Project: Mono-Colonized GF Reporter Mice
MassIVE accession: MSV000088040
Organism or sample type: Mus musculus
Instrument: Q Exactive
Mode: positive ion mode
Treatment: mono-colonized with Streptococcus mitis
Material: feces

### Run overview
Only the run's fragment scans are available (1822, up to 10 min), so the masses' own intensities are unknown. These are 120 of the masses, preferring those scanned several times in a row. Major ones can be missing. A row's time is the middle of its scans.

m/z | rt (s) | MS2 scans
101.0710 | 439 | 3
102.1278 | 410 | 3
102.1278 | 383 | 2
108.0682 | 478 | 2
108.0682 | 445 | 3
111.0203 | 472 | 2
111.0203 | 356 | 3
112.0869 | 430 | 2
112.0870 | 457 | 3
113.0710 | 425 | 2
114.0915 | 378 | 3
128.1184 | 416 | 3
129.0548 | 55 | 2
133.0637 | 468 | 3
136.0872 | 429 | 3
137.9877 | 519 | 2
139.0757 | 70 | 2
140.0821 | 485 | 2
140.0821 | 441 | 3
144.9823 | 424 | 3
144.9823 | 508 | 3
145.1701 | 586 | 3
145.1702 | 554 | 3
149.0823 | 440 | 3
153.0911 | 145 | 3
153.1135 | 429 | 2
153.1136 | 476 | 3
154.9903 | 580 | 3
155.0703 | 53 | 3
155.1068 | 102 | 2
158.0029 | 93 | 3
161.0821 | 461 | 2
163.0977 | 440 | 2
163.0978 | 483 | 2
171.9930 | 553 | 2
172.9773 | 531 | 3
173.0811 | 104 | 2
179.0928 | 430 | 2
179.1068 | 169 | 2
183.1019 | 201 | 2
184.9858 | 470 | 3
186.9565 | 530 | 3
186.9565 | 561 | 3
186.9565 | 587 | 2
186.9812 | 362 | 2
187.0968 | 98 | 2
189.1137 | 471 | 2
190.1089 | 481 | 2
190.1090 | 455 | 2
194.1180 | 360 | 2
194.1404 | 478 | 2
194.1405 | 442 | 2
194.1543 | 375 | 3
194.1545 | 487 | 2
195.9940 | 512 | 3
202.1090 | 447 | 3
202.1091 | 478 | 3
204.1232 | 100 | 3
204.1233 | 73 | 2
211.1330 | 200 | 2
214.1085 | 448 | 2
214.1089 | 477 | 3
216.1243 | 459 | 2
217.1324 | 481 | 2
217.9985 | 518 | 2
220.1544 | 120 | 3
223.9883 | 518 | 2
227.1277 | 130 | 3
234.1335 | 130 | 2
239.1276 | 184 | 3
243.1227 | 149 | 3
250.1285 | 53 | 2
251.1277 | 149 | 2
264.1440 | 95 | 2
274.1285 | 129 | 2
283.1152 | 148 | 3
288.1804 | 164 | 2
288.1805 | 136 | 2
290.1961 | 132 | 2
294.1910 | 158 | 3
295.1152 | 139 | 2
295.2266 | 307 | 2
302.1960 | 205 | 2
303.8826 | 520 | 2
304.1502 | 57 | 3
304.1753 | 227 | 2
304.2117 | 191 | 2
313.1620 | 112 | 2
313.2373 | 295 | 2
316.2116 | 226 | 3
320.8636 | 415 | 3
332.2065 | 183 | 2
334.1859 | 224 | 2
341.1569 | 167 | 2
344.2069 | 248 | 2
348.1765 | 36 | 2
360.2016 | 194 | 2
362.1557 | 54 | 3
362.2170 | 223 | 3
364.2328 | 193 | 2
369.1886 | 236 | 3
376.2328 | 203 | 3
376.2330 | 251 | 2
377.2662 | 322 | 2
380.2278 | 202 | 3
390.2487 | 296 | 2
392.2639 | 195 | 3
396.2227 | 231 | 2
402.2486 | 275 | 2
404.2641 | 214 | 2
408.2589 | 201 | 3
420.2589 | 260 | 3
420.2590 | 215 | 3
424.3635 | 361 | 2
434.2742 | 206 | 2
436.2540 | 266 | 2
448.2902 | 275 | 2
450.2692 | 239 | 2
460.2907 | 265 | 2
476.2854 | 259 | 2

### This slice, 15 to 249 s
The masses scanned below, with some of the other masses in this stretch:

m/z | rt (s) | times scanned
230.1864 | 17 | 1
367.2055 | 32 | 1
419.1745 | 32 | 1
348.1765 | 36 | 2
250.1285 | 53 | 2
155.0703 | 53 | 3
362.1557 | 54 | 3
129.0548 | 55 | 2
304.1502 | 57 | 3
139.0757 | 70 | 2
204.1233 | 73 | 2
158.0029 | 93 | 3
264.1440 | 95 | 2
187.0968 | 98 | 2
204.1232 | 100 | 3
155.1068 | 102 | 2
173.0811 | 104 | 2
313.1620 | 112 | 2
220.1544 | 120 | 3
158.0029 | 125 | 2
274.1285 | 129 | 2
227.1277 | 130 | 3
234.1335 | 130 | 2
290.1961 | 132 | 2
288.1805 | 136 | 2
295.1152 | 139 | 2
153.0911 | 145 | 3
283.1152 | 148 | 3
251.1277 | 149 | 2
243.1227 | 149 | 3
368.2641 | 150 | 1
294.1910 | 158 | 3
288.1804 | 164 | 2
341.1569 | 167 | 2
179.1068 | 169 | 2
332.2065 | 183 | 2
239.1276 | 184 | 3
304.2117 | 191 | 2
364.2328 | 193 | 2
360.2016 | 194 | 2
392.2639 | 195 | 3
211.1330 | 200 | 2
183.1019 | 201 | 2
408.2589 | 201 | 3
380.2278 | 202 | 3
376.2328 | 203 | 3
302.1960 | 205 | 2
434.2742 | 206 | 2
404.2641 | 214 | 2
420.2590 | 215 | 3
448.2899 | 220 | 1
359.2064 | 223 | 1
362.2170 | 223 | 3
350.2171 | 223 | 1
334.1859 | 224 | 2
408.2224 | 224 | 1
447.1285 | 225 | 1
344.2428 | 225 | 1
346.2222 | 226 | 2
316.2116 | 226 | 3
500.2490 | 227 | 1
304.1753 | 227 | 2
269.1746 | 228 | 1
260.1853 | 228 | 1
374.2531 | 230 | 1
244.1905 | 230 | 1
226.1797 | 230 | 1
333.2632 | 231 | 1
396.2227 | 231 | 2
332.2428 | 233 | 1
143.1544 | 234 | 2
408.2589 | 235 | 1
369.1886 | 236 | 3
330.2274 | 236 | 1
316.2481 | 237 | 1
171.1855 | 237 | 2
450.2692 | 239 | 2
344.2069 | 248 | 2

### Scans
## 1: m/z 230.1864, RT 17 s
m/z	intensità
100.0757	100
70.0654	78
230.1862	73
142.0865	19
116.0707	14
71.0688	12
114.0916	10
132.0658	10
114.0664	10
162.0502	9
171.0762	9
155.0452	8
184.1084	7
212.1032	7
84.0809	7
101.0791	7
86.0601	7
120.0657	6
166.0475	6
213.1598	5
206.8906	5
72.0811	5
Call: C11H24N3O2+; most likely C11H23N3O2 as [M+H]+. No structure assigned.
Peaks: m/z 70.0654 C4H8N+; m/z 72.0811 C4H10N+; m/z 84.0809 C5H10N+; m/z 86.0601 C4H8NO+; m/z 100.0757 C5H10NO+; m/z 114.0664 C4H8N3O+; m/z 114.0916 C6H12NO+; m/z 116.0707 C5H10NO2+; m/z 142.0865 C7H12NO2+ (loss of C4H12N2); m/z 213.1598 C11H21N2O2+ (loss of NH3); m/z 230.1862 C11H24N3O2+ precursor

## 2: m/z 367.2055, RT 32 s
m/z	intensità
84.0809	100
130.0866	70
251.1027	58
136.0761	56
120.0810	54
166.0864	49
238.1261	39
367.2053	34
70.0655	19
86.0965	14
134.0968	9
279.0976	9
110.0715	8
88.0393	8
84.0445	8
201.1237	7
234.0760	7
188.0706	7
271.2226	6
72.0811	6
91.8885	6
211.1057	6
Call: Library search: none. No confident formula. Fragments with one fitting formula: 136.0761 C8H10NO+, 134.0968 C9H12N+, 130.0866 C6H12NO2+, 120.0810 C8H10N+, 110.0715 C5H8N3+, 88.0393 C3H6NO2+, 86.0965 C5H12N+, 84.0809 C5H10N+, 84.0445 C4H6NO+, 72.0811 C4H10N+, 70.0655 C4H8N+.

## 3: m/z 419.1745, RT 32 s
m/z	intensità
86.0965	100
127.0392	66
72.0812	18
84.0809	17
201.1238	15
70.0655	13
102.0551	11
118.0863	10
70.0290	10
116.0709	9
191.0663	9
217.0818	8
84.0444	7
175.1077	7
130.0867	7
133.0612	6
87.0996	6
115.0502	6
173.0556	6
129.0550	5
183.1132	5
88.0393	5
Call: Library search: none. No confident formula. Fragments with one fitting formula: 173.0556 C6H9N2O4+, 130.0867 C6H12NO2+, 129.0550 C6H9O3+, 127.0392 C6H7O3+, 118.0863 C5H12NO2+, 116.0709 C5H10NO2+, 115.0502 C4H7N2O2+, 102.0551 C4H8NO2+, 86.0965 C5H12N+, 84.0809 C5H10N+, 84.0444 C4H6NO+, 72.0812 C4H10N+, 70.0655 C4H8N+, 70.0290 C3H4NO+.

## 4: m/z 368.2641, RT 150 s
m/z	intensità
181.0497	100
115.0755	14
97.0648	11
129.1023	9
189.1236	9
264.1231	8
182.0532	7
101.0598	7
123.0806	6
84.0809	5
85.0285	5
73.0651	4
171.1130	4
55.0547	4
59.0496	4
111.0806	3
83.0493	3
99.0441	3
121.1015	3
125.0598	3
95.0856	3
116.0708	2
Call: Best ion formula, uncertain: C17H38NO7+. The call may need more than this one scan.

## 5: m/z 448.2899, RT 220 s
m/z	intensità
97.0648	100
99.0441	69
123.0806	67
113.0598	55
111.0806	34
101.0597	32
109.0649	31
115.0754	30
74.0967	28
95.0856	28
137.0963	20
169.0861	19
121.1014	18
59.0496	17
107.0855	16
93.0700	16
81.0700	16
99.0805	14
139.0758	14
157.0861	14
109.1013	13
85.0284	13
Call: The ion is C22H42NO8+.
Peaks: m/z 59.0496 C3H7O+; m/z 81.0700 C6H9+; m/z 85.0284 C4H5O2+; m/z 93.0700 C7H9+; m/z 95.0856 C7H11+; m/z 97.0648 C6H9O+; m/z 99.0441 C5H7O2+; m/z 99.0805 C6H11O+; m/z 101.0597 C5H9O2+; m/z 107.0855 C8H11+; m/z 109.0649 C7H9O+; m/z 109.1013 C8H13+; m/z 111.0806 C7H11O+; m/z 113.0598 C6H9O2+; m/z 115.0754 C6H11O2+; m/z 137.0963 C9H13O+; m/z 139.0758 C8H11O2+; m/z 157.0861 C8H13O3+; m/z 169.0861 C9H13O3+

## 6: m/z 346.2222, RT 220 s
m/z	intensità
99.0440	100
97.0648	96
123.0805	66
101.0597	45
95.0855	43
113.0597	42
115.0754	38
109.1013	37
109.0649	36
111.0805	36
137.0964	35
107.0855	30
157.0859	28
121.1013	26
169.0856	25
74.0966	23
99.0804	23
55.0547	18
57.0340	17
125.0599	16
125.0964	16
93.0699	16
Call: The ion is C17H32NO6+.
Peaks: m/z 55.0547 C4H7+; m/z 57.0340 C3H5O+; m/z 93.0699 C7H9+; m/z 95.0855 C7H11+; m/z 97.0648 C6H9O+; m/z 99.0440 C5H7O2+; m/z 99.0804 C6H11O+; m/z 101.0597 C5H9O2+; m/z 107.0855 C8H11+; m/z 109.0649 C7H9O+; m/z 109.1013 C8H13+; m/z 111.0805 C7H11O+; m/z 113.0597 C6H9O2+; m/z 115.0754 C6H11O2+; m/z 125.0599 C7H9O2+; m/z 125.0964 C8H13O+; m/z 137.0964 C9H13O+; m/z 157.0859 C8H13O3+; m/z 169.0856 C9H13O3+

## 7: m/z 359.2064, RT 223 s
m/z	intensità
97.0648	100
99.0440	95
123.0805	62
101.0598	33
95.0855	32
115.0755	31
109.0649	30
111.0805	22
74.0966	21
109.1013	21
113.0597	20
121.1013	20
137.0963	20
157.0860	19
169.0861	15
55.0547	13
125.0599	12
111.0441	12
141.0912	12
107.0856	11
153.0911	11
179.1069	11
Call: The ion is C18H31O7+.
Peaks: m/z 55.0547 C4H7+; m/z 95.0855 C7H11+; m/z 97.0648 C6H9O+; m/z 99.0440 C5H7O2+; m/z 101.0598 C5H9O2+; m/z 107.0856 C8H11+; m/z 109.0649 C7H9O+; m/z 109.1013 C8H13+; m/z 111.0441 C6H7O2+; m/z 111.0805 C7H11O+; m/z 113.0597 C6H9O2+; m/z 115.0755 C6H11O2+; m/z 125.0599 C7H9O2+; m/z 137.0963 C9H13O+; m/z 141.0912 C8H13O2+; m/z 153.0911 C9H13O2+; m/z 157.0860 C8H13O3+; m/z 169.0861 C9H13O3+; m/z 179.1069 C11H15O2+

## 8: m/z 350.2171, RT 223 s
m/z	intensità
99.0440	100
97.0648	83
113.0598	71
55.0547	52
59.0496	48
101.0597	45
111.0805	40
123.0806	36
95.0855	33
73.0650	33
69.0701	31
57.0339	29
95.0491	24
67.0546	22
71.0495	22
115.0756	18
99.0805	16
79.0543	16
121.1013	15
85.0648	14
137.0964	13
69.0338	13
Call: C16H32NO7+; most likely C16H28O7 as [M+NH4]+. No structure assigned.
Peaks: m/z 55.0547 C4H7+; m/z 57.0339 C3H5O+; m/z 59.0496 C3H7O+; m/z 67.0546 C5H7+; m/z 69.0338 C4H5O+; m/z 69.0701 C5H9+; m/z 71.0495 C4H7O+; m/z 73.0650 C4H9O+; m/z 79.0543 C6H7+; m/z 85.0648 C5H9O+; m/z 95.0491 C6H7O+; m/z 95.0855 C7H11+; m/z 97.0648 C6H9O+; m/z 99.0440 C5H7O2+; m/z 99.0805 C6H11O+; m/z 101.0597 C5H9O2+; m/z 111.0805 C7H11O+; m/z 113.0598 C6H9O2+; m/z 115.0756 C6H11O2+; m/z 137.0964 C9H13O+

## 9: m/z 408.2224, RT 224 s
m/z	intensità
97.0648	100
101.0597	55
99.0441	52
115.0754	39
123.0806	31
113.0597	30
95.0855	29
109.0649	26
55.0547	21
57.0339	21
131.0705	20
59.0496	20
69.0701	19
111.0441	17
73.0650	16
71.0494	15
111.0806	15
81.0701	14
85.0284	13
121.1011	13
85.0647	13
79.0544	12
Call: C18H34NO9+; most likely C18H30O9 as [M+NH4]+. No structure assigned.
Peaks: m/z 55.0547 C4H7+; m/z 57.0339 C3H5O+; m/z 59.0496 C3H7O+; m/z 69.0701 C5H9+; m/z 71.0494 C4H7O+; m/z 73.0650 C4H9O+; m/z 79.0544 C6H7+; m/z 81.0701 C6H9+; m/z 85.0284 C4H5O2+; m/z 85.0647 C5H9O+; m/z 95.0855 C7H11+; m/z 97.0648 C6H9O+; m/z 99.0441 C5H7O2+; m/z 101.0597 C5H9O2+; m/z 109.0649 C7H9O+; m/z 111.0441 C6H7O2+; m/z 111.0806 C7H11O+; m/z 113.0597 C6H9O2+; m/z 115.0754 C6H11O2+; m/z 131.0705 C6H11O3+

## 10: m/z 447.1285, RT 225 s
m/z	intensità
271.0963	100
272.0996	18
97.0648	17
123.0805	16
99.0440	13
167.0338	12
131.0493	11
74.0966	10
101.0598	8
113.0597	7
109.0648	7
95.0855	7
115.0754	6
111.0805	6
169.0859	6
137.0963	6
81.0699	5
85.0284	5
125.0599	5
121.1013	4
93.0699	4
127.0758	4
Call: C22H23O10+; most likely C22H22O10 as [M+H]+. No structure assigned.
Peaks: m/z 81.0699 C6H9+; m/z 85.0284 C4H5O2+; m/z 93.0699 C7H9+; m/z 95.0855 C7H11+; m/z 97.0648 C6H9O+; m/z 99.0440 C5H7O2+; m/z 101.0598 C5H9O2+; m/z 109.0648 C7H9O+; m/z 111.0805 C7H11O+; m/z 113.0597 C6H9O2+; m/z 115.0754 C6H11O2+; m/z 125.0599 C7H9O2+; m/z 131.0493 C9H7O+; m/z 137.0963 C9H13O+; m/z 167.0338 C8H7O4+; m/z 169.0859 C9H13O3+; m/z 271.0963 C16H15O4+

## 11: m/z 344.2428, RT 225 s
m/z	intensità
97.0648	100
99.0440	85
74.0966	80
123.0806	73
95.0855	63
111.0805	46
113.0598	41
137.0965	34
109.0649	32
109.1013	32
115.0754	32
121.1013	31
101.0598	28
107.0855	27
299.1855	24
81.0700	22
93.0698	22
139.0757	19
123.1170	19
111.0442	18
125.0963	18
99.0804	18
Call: The ion is best explained as C18H34NO5+.
Peaks: m/z 74.0966 C4H12N+; m/z 81.0700 C6H9+; m/z 93.0698 C7H9+; m/z 95.0855 C7H11+; m/z 97.0648 C6H9O+; m/z 99.0440 C5H7O2+; m/z 99.0804 C6H11O+; m/z 101.0598 C5H9O2+; m/z 107.0855 C8H11+; m/z 109.0649 C7H9O+; m/z 109.1013 C8H13+; m/z 111.0442 C6H7O2+; m/z 111.0805 C7H11O+; m/z 113.0598 C6H9O2+; m/z 115.0754 C6H11O2+; m/z 123.1170 C9H15+; m/z 125.0963 C8H13O+; m/z 137.0965 C9H13O+; m/z 139.0757 C8H11O2+; m/z 299.1855 C16H27O5+ (loss of C2H7N)

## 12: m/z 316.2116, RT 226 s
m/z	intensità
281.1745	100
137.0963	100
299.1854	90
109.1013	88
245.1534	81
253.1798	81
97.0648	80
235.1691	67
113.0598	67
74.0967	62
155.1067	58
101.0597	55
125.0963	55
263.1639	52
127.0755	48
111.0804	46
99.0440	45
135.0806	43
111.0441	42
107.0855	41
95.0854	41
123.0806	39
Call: The ion is C16H30NO5+.
Peaks: m/z 95.0854 C7H11+; m/z 97.0648 C6H9O+; m/z 99.0440 C5H7O2+; m/z 101.0597 C5H9O2+; m/z 107.0855 C8H11+; m/z 109.1013 C8H13+; m/z 111.0441 C6H7O2+; m/z 111.0804 C7H11O+; m/z 113.0598 C6H9O2+; m/z 125.0963 C8H13O+; m/z 127.0755 C7H11O2+; m/z 135.0806 C9H11O+; m/z 137.0963 C9H13O+; m/z 155.1067 C9H15O2+; m/z 235.1691 C15H23O2+; m/z 245.1534 C16H21O2+; m/z 253.1798 C15H25O3+ (loss of CH5NO2); m/z 263.1639 C16H23O3+ (loss of 2 H2O + NH3); m/z 281.1745 C16H25O4+ (loss of H2O + NH3); m/z 299.1854 C16H27O5+ (loss of NH3)

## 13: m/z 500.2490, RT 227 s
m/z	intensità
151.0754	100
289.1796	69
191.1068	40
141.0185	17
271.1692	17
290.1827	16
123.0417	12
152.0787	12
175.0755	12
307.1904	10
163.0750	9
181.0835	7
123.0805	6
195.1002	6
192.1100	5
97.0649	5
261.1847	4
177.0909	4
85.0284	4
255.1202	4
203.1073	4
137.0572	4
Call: C24H38NO10+; most likely C24H34O10 as [M+NH4]+. No structure assigned.
Peaks: m/z 85.0284 C4H5O2+; m/z 97.0649 C6H9O+; m/z 141.0185 C6H5O4+; m/z 151.0754 C9H11O2+; m/z 163.0750 C10H11O2+; m/z 175.0755 C11H11O2+; m/z 177.0909 C11H13O2+; m/z 191.1068 C12H15O2+; m/z 203.1073 C13H15O2+; m/z 261.1847 C17H25O2+; m/z 271.1692 C18H23O2+; m/z 289.1796 C18H25O3+; m/z 307.1904 C18H27O4+

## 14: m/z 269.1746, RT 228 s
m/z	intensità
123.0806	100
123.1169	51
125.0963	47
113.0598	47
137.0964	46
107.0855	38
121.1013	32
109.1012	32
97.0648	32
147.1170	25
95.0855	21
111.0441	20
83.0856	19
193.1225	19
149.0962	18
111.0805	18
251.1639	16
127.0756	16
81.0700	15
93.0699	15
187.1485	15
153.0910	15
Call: The ion is C15H25O4+.
Peaks: m/z 81.0700 C6H9+; m/z 83.0856 C6H11+; m/z 93.0699 C7H9+; m/z 95.0855 C7H11+; m/z 97.0648 C6H9O+; m/z 107.0855 C8H11+; m/z 109.1012 C8H13+; m/z 111.0441 C6H7O2+; m/z 111.0805 C7H11O+; m/z 113.0598 C6H9O2+; m/z 123.1169 C9H15+; m/z 125.0963 C8H13O+; m/z 127.0756 C7H11O2+; m/z 137.0964 C9H13O+; m/z 147.1170 C11H15+; m/z 149.0962 C10H13O+; m/z 153.0910 C9H13O2+; m/z 187.1485 C14H19+; m/z 193.1225 C12H17O2+ (loss of C3H8O2); m/z 251.1639 C15H23O3+ (loss of H2O)

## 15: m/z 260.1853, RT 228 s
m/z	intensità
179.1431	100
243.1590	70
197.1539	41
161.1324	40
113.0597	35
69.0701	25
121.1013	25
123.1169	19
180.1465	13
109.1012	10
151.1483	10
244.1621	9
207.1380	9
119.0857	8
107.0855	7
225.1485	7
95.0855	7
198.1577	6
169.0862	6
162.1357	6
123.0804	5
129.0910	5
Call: The ion is C13H26NO4+.
Peaks: m/z 69.0701 C5H9+; m/z 95.0855 C7H11+; m/z 107.0855 C8H11+; m/z 109.1012 C8H13+; m/z 113.0597 C6H9O2+; m/z 119.0857 C9H11+; m/z 123.1169 C9H15+; m/z 129.0910 C7H13O2+; m/z 151.1483 C11H19+; m/z 161.1324 C12H17+; m/z 179.1431 C12H19O+; m/z 197.1539 C12H21O2+ (loss of CH5NO2); m/z 207.1380 C13H19O2+ (loss of 2 H2O + NH3); m/z 225.1485 C13H21O3+ (loss of H2O + NH3); m/z 243.1590 C13H23O4+ (loss of NH3)

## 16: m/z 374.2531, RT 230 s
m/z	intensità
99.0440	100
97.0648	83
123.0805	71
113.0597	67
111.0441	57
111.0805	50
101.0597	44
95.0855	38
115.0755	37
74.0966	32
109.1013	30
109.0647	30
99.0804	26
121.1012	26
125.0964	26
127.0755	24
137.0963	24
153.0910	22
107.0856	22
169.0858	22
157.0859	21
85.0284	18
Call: The ion is C19H36NO6+.
Peaks: m/z 85.0284 C4H5O2+; m/z 95.0855 C7H11+; m/z 97.0648 C6H9O+; m/z 99.0440 C5H7O2+; m/z 99.0804 C6H11O+; m/z 101.0597 C5H9O2+; m/z 107.0856 C8H11+; m/z 109.0647 C7H9O+; m/z 109.1013 C8H13+; m/z 111.0441 C6H7O2+; m/z 111.0805 C7H11O+; m/z 113.0597 C6H9O2+; m/z 115.0755 C6H11O2+; m/z 125.0964 C8H13O+; m/z 127.0755 C7H11O2+; m/z 137.0963 C9H13O+; m/z 153.0910 C9H13O2+; m/z 157.0859 C8H13O3+; m/z 169.0858 C9H13O3+

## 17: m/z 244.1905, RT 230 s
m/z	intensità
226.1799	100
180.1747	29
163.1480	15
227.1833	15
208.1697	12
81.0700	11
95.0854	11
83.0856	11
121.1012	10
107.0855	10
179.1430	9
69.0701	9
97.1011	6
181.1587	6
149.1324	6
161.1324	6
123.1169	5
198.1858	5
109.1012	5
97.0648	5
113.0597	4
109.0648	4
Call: C13H26NO3+; most likely C13H25NO3 as [M+H]+. No structure assigned.
Structure candidates for C13H25NO3 [M+H]+, most likely first: 13-amino-13-oxotridecanoic acid, NC(=O)CCCCCCCCCCCC(=O)O (in silico), p=0.21; something else, p=0.79
Peaks: m/z 69.0701 C5H9+; m/z 81.0700 C6H9+; m/z 83.0856 C6H11+; m/z 95.0854 C7H11+; m/z 97.0648 C6H9O+; m/z 97.1011 C7H13+; m/z 107.0855 C8H11+; m/z 109.0648 C7H9O+; m/z 109.1012 C8H13+; m/z 113.0597 C6H9O2+; m/z 123.1169 C9H15+; m/z 149.1324 C11H17+; m/z 161.1324 C12H17+; m/z 163.1480 C12H19+; m/z 179.1430 C12H19O+; m/z 180.1747 C12H22N+ (loss of CH2O2 + H2O); m/z 181.1587 C12H21O+ (loss of CH5NO2); m/z 198.1858 C12H24NO+ (loss of CH2O2); m/z 208.1697 C13H22NO+ (loss of 2 H2O); m/z 226.1799 C13H24NO2+ (loss of H2O)

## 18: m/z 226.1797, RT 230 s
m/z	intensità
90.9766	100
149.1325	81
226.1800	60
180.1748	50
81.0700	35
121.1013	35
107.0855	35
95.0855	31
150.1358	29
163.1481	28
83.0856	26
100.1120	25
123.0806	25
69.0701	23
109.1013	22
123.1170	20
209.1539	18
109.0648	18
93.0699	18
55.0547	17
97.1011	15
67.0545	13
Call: Elutes with scan 17, and together they fit one molecule, C13H25NO3, as [M+H]+ there and [M+H-H2O]+ here. That would make the ion C13H24NO2+.
Peaks: m/z 55.0547 C4H7+; m/z 67.0545 C5H7+; m/z 69.0701 C5H9+; m/z 81.0700 C6H9+; m/z 83.0856 C6H11+; m/z 93.0699 C7H9+; m/z 95.0855 C7H11+; m/z 97.1011 C7H13+; m/z 100.1120 C6H14N+; m/z 107.0855 C8H11+; m/z 109.0648 C7H9O+; m/z 109.1013 C8H13+; m/z 123.1170 C9H15+; m/z 149.1325 C11H17+ (loss of C2H7NO2); m/z 163.1481 C12H19+ (loss of CH5NO2); m/z 180.1748 C12H22N+ (loss of CH2O2); m/z 209.1539 C13H21O2+ (loss of NH3); m/z 226.1800 C13H24NO2+ precursor

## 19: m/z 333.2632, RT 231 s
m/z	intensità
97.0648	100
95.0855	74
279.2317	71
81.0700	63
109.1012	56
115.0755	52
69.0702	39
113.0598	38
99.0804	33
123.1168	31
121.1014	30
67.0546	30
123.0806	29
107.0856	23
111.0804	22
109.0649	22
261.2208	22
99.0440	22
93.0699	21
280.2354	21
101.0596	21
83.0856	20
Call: The ion is C18H37O5+.
Peaks: m/z 67.0546 C5H7+; m/z 69.0702 C5H9+; m/z 81.0700 C6H9+; m/z 83.0856 C6H11+; m/z 93.0699 C7H9+; m/z 95.0855 C7H11+; m/z 97.0648 C6H9O+; m/z 99.0440 C5H7O2+; m/z 99.0804 C6H11O+; m/z 101.0596 C5H9O2+; m/z 107.0856 C8H11+; m/z 109.0649 C7H9O+; m/z 109.1012 C8H13+; m/z 111.0804 C7H11O+; m/z 113.0598 C6H9O2+; m/z 115.0755 C6H11O2+; m/z 123.1168 C9H15+; m/z 261.2208 C18H29O+; m/z 279.2317 C18H31O2+ (loss of 3 H2O)

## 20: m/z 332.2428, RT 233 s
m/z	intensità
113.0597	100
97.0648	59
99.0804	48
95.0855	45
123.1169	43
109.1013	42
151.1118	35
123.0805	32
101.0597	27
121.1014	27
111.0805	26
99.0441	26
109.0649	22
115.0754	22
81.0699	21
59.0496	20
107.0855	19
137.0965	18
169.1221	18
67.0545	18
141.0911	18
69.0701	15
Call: The ion is C17H34NO5+. Another ion of the same compound would help confirm this.
Peaks: m/z 59.0496 C3H7O+; m/z 67.0545 C5H7+; m/z 69.0701 C5H9+; m/z 81.0699 C6H9+; m/z 95.0855 C7H11+; m/z 97.0648 C6H9O+; m/z 99.0441 C5H7O2+; m/z 99.0804 C6H11O+; m/z 101.0597 C5H9O2+; m/z 107.0855 C8H11+; m/z 109.0649 C7H9O+; m/z 109.1013 C8H13+; m/z 111.0805 C7H11O+; m/z 113.0597 C6H9O2+; m/z 115.0754 C6H11O2+; m/z 123.1169 C9H15+; m/z 137.0965 C9H13O+; m/z 141.0911 C8H13O2+; m/z 151.1118 C10H15O+; m/z 169.1221 C10H17O2+

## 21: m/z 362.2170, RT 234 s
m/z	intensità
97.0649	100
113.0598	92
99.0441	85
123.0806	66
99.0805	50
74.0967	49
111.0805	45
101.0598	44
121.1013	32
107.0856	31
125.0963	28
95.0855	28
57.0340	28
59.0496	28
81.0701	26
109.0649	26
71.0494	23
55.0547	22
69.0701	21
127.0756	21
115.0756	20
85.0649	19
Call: The ion is C17H32NO7+.
Peaks: m/z 55.0547 C4H7+; m/z 57.0340 C3H5O+; m/z 59.0496 C3H7O+; m/z 69.0701 C5H9+; m/z 71.0494 C4H7O+; m/z 81.0701 C6H9+; m/z 85.0649 C5H9O+; m/z 95.0855 C7H11+; m/z 97.0649 C6H9O+; m/z 99.0441 C5H7O2+; m/z 99.0805 C6H11O+; m/z 101.0598 C5H9O2+; m/z 107.0856 C8H11+; m/z 109.0649 C7H9O+; m/z 111.0805 C7H11O+; m/z 113.0598 C6H9O2+; m/z 115.0756 C6H11O2+; m/z 125.0963 C8H13O+; m/z 127.0756 C7H11O2+

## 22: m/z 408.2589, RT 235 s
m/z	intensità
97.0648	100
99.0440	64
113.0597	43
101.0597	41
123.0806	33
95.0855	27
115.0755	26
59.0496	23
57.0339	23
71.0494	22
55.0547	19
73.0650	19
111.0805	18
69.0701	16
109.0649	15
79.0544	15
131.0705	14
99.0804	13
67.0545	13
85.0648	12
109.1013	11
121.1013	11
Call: C19H38NO8+; most likely C19H34O8 as [M+NH4]+. No structure assigned.
Peaks: m/z 55.0547 C4H7+; m/z 57.0339 C3H5O+; m/z 59.0496 C3H7O+; m/z 67.0545 C5H7+; m/z 69.0701 C5H9+; m/z 71.0494 C4H7O+; m/z 73.0650 C4H9O+; m/z 79.0544 C6H7+; m/z 85.0648 C5H9O+; m/z 95.0855 C7H11+; m/z 97.0648 C6H9O+; m/z 99.0440 C5H7O2+; m/z 99.0804 C6H11O+; m/z 101.0597 C5H9O2+; m/z 109.0649 C7H9O+; m/z 109.1013 C8H13+; m/z 111.0805 C7H11O+; m/z 113.0597 C6H9O2+; m/z 115.0755 C6H11O2+; m/z 131.0705 C6H11O3+

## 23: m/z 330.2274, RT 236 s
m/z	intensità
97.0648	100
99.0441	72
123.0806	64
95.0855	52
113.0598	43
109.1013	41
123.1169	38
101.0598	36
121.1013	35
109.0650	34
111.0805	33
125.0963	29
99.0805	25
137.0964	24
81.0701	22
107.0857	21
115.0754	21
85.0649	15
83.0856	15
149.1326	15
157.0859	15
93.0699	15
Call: C17H32NO5+; most likely C17H28O5 as [M+NH4]+. No structure assigned.
Peaks: m/z 81.0701 C6H9+; m/z 83.0856 C6H11+; m/z 85.0649 C5H9O+; m/z 93.0699 C7H9+; m/z 95.0855 C7H11+; m/z 97.0648 C6H9O+; m/z 99.0441 C5H7O2+; m/z 99.0805 C6H11O+; m/z 101.0598 C5H9O2+; m/z 107.0857 C8H11+; m/z 109.0650 C7H9O+; m/z 109.1013 C8H13+; m/z 111.0805 C7H11O+; m/z 113.0598 C6H9O2+; m/z 115.0754 C6H11O2+; m/z 123.1169 C9H15+; m/z 125.0963 C8H13O+; m/z 137.0964 C9H13O+; m/z 149.1326 C11H17+; m/z 157.0859 C8H13O3+

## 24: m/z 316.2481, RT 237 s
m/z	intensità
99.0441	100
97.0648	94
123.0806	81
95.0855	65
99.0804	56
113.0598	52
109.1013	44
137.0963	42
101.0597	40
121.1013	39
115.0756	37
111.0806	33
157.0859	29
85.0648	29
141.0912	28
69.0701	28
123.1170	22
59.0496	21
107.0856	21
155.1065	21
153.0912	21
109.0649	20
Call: Best ion formula, uncertain: C17H34NO4+.
Peaks: m/z 59.0496 C3H7O+; m/z 69.0701 C5H9+; m/z 85.0648 C5H9O+; m/z 95.0855 C7H11+; m/z 97.0648 C6H9O+; m/z 99.0441 C5H7O2+; m/z 99.0804 C6H11O+; m/z 101.0597 C5H9O2+; m/z 107.0856 C8H11+; m/z 109.0649 C7H9O+; m/z 109.1013 C8H13+; m/z 111.0806 C7H11O+; m/z 113.0598 C6H9O2+; m/z 115.0756 C6H11O2+; m/z 123.1170 C9H15+; m/z 137.0963 C9H13O+; m/z 141.0912 C8H13O2+; m/z 153.0912 C9H13O2+; m/z 155.1065 C9H15O2+; m/z 157.0859 C8H13O3+

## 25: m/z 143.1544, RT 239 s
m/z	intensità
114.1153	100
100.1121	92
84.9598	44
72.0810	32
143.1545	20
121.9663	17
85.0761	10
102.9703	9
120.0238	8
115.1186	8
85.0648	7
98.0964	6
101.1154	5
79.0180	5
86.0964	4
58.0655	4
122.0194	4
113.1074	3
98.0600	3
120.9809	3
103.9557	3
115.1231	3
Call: C8H19N2+; most likely C8H18N2 as [M+H]+. No structure assigned.
Peaks: m/z 72.0810 C4H10N+ (loss of C4H9N); m/z 85.0761 C4H9N2+ (loss of C4H10); m/z 98.0964 C6H12N+ (loss of C2H7N); m/z 100.1121 C6H14N+ (loss of C2H5N); m/z 143.1545 C8H19N2+ precursor

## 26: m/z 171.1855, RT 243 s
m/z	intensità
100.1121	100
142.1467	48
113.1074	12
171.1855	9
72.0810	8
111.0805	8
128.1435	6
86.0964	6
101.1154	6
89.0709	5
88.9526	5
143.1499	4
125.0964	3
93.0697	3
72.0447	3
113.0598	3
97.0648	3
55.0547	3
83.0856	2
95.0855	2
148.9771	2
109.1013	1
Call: C10H23N2+; most likely C10H22N2 as [M+H]+. No structure assigned.
Structure candidates for C10H22N2 [M+H]+, most likely first: N,N,N',N'-tetraethylethene-1,2-diamine, CCN(C=CN(CC)CC)CC, p=0.17; something else, p=0.83
Peaks: m/z 72.0810 C4H10N+ (loss of C6H13N); m/z 86.0964 C5H12N+ (loss of C5H11N); m/z 100.1121 C6H14N+ (loss of C4H9N); m/z 113.1074 C6H13N2+ (loss of C4H10); m/z 128.1435 C8H18N+ (loss of C2H5N); m/z 171.1855 C10H23N2+ precursor

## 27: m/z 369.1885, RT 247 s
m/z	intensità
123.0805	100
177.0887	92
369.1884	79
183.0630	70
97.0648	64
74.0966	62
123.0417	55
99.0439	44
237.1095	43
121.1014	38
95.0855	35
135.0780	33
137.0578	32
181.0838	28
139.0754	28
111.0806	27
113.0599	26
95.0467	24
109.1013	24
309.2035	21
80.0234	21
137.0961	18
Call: Best ion formula, uncertain: C17H30NaO7+. Another ion of the same compound would help confirm this.
Peaks: m/z 95.0467 C4H8NaO+; m/z 95.0855 C7H11+; m/z 97.0648 C6H9O+; m/z 99.0439 C5H7O2+; m/z 109.1013 C8H13+; m/z 111.0806 C7H11O+; m/z 113.0599 C6H9O2+; m/z 123.0417 C5H8NaO2+; m/z 135.0780 C7H12NaO+; m/z 137.0578 C6H10NaO2+; m/z 137.0961 C9H13O+; m/z 139.0754 C8H11O2+; m/z 177.0887 C9H14NaO2+; m/z 181.0838 C8H14NaO3+; m/z 183.0630 C7H12NaO4+; m/z 237.1095 C11H18NaO4+; m/z 369.1884 C17H30NaO7+ precursor

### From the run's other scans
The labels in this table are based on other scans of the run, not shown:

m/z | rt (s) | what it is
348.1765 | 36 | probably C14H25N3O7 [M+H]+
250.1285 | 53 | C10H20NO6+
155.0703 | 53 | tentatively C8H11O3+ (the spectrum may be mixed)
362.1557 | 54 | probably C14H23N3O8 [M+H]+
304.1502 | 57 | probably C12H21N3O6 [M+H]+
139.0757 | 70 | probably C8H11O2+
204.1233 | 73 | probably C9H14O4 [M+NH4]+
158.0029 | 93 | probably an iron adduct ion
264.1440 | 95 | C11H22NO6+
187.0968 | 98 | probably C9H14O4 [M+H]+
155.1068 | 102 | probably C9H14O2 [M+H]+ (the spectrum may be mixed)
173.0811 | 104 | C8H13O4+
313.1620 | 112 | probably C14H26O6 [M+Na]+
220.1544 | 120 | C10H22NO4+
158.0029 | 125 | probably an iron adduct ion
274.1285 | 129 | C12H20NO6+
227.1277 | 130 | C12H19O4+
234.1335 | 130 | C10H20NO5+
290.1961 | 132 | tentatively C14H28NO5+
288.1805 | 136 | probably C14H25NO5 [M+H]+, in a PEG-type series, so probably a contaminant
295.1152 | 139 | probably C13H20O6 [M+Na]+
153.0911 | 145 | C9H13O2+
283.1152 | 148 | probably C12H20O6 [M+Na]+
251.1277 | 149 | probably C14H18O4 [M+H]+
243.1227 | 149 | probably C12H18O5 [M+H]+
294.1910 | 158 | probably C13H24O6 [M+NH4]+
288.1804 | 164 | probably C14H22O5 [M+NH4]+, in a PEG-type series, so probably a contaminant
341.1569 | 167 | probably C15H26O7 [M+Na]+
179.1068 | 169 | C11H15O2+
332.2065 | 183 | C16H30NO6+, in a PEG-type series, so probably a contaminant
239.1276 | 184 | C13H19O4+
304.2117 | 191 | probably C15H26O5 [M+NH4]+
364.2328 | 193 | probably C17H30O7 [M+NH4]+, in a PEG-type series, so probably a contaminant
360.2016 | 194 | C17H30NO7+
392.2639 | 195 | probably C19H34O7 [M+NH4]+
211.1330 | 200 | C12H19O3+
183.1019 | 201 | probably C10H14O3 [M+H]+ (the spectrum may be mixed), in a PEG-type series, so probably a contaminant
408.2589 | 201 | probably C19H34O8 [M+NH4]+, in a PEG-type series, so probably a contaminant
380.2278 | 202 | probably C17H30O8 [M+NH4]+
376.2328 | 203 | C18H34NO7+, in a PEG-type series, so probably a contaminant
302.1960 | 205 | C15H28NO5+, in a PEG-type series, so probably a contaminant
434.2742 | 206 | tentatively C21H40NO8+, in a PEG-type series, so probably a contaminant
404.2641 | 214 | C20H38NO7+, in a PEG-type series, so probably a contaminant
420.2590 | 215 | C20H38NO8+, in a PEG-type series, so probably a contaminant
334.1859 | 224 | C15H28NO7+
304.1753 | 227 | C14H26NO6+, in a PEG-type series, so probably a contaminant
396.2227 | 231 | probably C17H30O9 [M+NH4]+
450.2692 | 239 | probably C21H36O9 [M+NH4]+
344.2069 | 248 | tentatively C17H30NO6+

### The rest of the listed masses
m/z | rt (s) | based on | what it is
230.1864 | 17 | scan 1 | probably C11H23N3O2 [M+H]+
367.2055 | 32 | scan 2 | not assigned
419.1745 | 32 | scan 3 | not assigned
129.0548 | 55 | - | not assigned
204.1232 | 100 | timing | probably [M+NH4]+ of the molecule that gives 187.0968 (C9H14O4)
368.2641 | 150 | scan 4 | tentatively C17H38NO7+
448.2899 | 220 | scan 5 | C22H42NO8+, in a PEG-type series, so probably a contaminant
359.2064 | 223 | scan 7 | C18H31O7+
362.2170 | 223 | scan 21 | C17H32NO7+
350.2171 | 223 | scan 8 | probably C16H28O7 [M+NH4]+
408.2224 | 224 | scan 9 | probably C18H30O9 [M+NH4]+
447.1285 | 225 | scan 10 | probably C22H22O10 [M+H]+
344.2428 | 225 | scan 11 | C18H34NO5+
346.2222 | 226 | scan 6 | C17H32NO6+, in a PEG-type series, so probably a contaminant
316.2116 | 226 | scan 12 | C16H30NO5+
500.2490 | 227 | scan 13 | probably C24H34O10 [M+NH4]+
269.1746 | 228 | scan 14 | C15H25O4+
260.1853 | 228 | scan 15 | C13H26NO4+
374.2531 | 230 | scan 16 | C19H36NO6+
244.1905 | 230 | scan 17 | probably C13H25NO3 [M+H]+
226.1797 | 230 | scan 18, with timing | probably [M+H-H2O]+ of the molecule that gives 244.1905 (C13H25NO3)
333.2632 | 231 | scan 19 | C18H37O5+
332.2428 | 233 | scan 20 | probably C17H34NO5+
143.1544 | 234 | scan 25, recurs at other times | probably C8H18N2 [M+H]+ (perhaps background, or a peak's tail)
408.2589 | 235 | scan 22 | probably C19H34O8 [M+NH4]+
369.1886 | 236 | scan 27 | tentatively C17H30NaO7+
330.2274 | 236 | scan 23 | probably C17H28O5 [M+NH4]+
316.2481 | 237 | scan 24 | tentatively C17H34NO4+
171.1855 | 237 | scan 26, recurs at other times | probably C10H22N2 [M+H]+ (perhaps background, or a peak's tail)

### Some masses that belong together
- At 98 s, 2 masses probably come from one molecule, C9H14O4: 187.0968 [M+H]+ and 204.1232 [M+NH4]+.
- At 230 s, 2 masses probably come from one molecule, C13H25NO3: 244.1905 [M+H]+ and 226.1797 [M+H-H2O]+.